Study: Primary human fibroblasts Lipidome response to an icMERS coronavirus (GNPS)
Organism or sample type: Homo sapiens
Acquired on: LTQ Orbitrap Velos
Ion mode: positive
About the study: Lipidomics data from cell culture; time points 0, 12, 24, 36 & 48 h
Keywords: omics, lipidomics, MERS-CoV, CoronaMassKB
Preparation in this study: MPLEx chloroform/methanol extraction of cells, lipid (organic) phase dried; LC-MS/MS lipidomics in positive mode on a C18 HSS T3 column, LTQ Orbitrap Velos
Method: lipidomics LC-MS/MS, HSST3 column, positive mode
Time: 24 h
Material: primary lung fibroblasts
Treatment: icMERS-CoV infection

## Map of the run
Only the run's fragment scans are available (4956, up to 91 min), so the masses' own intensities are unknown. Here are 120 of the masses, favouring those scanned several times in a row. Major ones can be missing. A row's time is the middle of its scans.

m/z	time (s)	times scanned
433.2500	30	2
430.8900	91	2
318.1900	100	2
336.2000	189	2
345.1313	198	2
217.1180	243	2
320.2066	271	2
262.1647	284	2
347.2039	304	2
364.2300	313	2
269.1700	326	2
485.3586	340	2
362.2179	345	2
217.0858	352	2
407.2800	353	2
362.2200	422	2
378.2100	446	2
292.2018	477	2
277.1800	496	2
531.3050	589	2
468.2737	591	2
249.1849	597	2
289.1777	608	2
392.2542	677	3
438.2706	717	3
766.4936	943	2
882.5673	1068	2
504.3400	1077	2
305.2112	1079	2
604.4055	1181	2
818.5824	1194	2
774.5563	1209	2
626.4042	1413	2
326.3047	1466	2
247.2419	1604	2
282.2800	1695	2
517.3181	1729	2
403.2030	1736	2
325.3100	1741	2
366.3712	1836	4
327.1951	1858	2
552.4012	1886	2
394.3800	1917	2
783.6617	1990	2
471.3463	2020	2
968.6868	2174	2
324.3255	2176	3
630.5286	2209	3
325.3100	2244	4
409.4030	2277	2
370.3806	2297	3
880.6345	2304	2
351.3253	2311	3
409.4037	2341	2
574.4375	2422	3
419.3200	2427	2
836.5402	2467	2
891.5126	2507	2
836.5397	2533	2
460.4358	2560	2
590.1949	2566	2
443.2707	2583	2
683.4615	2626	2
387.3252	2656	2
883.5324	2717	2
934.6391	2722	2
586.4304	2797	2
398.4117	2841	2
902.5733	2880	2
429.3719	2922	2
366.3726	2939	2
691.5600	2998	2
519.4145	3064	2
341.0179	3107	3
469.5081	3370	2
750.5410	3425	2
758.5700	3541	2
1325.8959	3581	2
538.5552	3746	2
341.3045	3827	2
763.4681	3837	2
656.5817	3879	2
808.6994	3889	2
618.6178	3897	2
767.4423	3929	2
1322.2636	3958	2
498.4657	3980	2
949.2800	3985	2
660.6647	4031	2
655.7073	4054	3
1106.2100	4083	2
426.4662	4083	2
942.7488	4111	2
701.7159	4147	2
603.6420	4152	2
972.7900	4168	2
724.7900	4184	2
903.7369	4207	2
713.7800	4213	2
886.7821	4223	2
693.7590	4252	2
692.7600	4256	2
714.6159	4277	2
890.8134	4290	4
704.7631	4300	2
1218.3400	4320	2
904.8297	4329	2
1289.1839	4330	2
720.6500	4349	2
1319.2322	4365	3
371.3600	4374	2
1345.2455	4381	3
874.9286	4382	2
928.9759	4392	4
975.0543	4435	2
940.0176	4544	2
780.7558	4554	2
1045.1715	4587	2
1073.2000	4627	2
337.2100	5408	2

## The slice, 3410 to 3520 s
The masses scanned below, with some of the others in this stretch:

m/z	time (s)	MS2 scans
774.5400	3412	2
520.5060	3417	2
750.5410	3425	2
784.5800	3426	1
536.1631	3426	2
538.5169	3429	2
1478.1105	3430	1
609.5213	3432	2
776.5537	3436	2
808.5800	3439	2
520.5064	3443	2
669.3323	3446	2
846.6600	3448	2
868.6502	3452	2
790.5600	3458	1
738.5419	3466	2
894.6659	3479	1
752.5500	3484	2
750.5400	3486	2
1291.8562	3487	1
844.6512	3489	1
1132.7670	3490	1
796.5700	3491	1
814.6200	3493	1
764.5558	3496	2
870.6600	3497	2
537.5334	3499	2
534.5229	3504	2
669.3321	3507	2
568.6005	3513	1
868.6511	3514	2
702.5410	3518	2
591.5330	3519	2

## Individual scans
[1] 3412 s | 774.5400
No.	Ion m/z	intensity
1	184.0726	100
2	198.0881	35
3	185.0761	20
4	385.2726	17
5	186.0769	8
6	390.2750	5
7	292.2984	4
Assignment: Composition C45H77NO7P+; not identified further. Class: Glycerophospholipids.
Annotated peaks:
m/z 184.0726 C5H15NO4P+
m/z 198.0881 C6H17NO4P+
m/z 292.2984 C20H38N+
m/z 390.2750 C20H41NO4P+

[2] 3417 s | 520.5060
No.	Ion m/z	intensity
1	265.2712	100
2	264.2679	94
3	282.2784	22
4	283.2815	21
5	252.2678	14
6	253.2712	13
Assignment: Lipid: Cer 18:1;O2/16:0 (C34H67NO3, [M+H-H2O]+).
Annotated peaks:
m/z 252.2678 C17H34N+
m/z 264.2679 C18H34N+
m/z 282.2784 C18H36NO+

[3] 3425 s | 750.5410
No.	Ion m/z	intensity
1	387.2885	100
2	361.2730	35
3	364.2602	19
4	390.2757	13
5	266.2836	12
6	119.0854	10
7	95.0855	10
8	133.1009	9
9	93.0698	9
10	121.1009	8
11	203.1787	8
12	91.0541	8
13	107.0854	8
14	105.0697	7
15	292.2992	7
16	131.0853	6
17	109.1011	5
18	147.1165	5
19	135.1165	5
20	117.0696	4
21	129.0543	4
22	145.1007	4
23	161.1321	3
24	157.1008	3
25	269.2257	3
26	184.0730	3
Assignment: Composition C43H77NO7P+; not identified further. Class: Glycerophospholipids.
Annotated peaks:
m/z 91.0541 C7H7+
m/z 93.0698 C7H9+
m/z 95.0855 C7H11+
m/z 105.0697 C8H9+
m/z 107.0854 C8H11+
m/z 109.1011 C8H13+
m/z 117.0696 C9H9+
m/z 119.0854 C9H11+
m/z 121.1009 C9H13+
m/z 129.0543 C6H9O3+
m/z 131.0853 C10H11+
m/z 133.1009 C10H13+
m/z 135.1165 C10H15+
m/z 145.1007 C11H13+
m/z 147.1165 C11H15+
m/z 203.1787 C15H23+
m/z 266.2836 C18H36N+
m/z 292.2992 C20H38N+
m/z 361.2730 C23H37O3+
m/z 364.2602 C18H39NO4P+
m/z 387.2885 C25H39O3+
m/z 390.2757 C20H41NO4P+

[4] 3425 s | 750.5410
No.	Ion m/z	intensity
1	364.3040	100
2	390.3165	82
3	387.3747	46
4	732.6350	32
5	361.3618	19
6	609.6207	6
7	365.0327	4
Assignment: Composition C43H77NO7P+; not identified further. This scan alone may not settle the call.

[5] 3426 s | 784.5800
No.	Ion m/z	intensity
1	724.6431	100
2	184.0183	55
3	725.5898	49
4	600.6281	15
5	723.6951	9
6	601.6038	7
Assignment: Composition C44H83NO8P+; not identified further. This scan alone may not settle the call. Some main peaks are unassigned, so the spectrum may be mixed.

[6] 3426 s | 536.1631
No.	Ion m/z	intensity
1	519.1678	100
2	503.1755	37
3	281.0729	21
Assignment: Likely siloxane background ion. This scan alone may not settle the call.

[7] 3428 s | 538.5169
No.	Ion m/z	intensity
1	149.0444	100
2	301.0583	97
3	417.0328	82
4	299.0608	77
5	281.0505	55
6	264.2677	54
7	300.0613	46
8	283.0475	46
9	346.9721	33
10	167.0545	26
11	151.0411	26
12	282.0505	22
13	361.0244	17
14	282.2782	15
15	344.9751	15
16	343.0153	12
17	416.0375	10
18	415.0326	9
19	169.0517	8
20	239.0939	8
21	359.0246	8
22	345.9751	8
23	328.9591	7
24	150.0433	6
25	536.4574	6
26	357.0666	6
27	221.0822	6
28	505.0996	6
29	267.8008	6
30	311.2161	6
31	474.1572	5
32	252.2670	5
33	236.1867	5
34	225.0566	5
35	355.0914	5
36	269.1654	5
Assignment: ceramide; Cer 18:1;O2/16:0; C34H67NO3; [M+H]+.
Annotated peaks:
m/z 252.2670 C17H34N+
m/z 264.2677 C18H34N+
m/z 282.2782 C18H36NO+

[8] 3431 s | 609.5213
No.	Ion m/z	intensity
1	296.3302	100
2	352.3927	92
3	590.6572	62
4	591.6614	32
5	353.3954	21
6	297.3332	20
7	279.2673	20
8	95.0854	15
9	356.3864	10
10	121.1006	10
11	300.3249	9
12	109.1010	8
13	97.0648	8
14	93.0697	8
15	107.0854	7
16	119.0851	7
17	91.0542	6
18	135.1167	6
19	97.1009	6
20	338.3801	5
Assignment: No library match. No formula scored well. Low-mass fragments fit 135.1167 C10H15+, 121.1006 C9H13+, 119.0851 C9H11+, 109.1010 C8H13+, 107.0854 C8H11+, 97.1009 C7H13+, 97.0648 C6H9O+, 95.0854 C7H11+, 93.0697 C7H9+, 91.0542 C7H7+.

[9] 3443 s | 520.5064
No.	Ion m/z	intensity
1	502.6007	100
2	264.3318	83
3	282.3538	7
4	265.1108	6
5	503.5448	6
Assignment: Composition C34H66NO2+; not identified further. This scan alone may not settle the call. Some main peaks are unassigned, so the spectrum may be mixed.

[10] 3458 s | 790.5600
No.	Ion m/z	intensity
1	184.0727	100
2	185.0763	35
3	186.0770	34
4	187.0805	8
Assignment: Ion formula probably C42H81NO10P+. This scan alone may not settle the call.
Annotated peaks:
m/z 184.0727 C5H15NO4P+

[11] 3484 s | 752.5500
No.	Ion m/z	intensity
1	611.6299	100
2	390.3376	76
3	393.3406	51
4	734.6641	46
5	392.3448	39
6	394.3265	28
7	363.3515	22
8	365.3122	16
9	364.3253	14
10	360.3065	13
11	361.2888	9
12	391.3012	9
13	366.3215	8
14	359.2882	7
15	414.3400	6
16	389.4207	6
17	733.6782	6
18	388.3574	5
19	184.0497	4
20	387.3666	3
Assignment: Ion formula probably C43H77NO7P+. The selected precursor is its M+2 isotope peak.

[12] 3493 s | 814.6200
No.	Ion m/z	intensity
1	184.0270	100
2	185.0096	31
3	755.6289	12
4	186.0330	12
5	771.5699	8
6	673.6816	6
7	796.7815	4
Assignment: A weak lead: PC 38:3, C46H86NO8P, [M+H]+. The selected precursor is its M+2 isotope peak.

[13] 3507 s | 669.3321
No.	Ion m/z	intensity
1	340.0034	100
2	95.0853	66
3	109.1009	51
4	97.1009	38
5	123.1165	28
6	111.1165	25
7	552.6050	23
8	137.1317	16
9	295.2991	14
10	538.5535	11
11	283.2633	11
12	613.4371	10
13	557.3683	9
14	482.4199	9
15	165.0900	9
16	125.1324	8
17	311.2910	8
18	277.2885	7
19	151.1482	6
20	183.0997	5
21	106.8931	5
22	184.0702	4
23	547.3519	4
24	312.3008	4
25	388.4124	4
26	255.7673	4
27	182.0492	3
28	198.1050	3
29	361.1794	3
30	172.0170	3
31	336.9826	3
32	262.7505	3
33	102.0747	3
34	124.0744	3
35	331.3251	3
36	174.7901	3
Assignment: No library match. No formula scored well. Low-mass fragments fit 151.1482 C11H19+, 137.1317 C10H17+, 125.1324 C9H17+, 123.1165 C9H15+, 111.1165 C8H15+, 109.1009 C8H13+, 97.1009 C7H13+, 95.0853 C7H11+.

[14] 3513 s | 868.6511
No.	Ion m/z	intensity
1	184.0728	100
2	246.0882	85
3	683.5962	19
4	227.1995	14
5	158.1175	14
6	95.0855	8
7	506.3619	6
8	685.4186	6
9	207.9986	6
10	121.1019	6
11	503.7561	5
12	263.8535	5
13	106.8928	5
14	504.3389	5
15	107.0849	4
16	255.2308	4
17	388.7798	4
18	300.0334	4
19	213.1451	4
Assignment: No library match. No formula scored well. Low-mass fragments fit 158.1175 C8H16NO2+, 121.1019 C9H13+, 95.0855 C7H11+.

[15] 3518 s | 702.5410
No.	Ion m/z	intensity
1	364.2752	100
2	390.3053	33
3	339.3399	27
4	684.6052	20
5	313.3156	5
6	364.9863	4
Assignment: A weak lead: PE 34:0, C39H78NO8P, [M+H-H2O]+.

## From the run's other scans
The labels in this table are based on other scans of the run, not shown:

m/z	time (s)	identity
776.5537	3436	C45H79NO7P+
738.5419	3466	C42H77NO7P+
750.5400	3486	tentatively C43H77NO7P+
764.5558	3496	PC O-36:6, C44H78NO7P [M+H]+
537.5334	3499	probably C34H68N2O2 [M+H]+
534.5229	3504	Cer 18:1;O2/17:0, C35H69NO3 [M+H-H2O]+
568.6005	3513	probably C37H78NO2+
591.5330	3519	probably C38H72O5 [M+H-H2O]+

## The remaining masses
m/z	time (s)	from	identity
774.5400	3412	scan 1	C45H77NO7P+
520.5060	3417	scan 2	Cer 18:1;O2/16:0, C34H67NO3 [M+H-H2O]+
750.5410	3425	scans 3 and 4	C43H77NO7P+
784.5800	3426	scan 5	probably C44H83NO8P+ (the spectrum may be mixed)
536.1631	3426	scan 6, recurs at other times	probably a siloxane background ion (perhaps background, or a peak's tail)
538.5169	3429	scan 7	Cer 18:1;O2/16:0, C34H67NO3 [M+H]+
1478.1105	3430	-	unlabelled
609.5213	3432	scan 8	unlabelled
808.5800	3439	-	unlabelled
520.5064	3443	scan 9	probably C34H66NO2+ (the spectrum may be mixed)
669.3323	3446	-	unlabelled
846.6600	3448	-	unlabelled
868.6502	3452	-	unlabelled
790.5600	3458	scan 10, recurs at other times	tentatively C42H81NO10P+ (perhaps background, or a peak's tail)
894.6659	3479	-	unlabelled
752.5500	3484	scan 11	perhaps an isotope peak of C43H77NO7P+
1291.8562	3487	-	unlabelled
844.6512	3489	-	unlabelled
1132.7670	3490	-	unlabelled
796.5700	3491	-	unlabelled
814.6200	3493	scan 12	perhaps an isotope peak of C46H87NO8P+
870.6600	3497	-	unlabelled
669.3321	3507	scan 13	unlabelled
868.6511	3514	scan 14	unlabelled
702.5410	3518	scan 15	tentatively PE 34:0, C39H78NO8P [M+H-H2O]+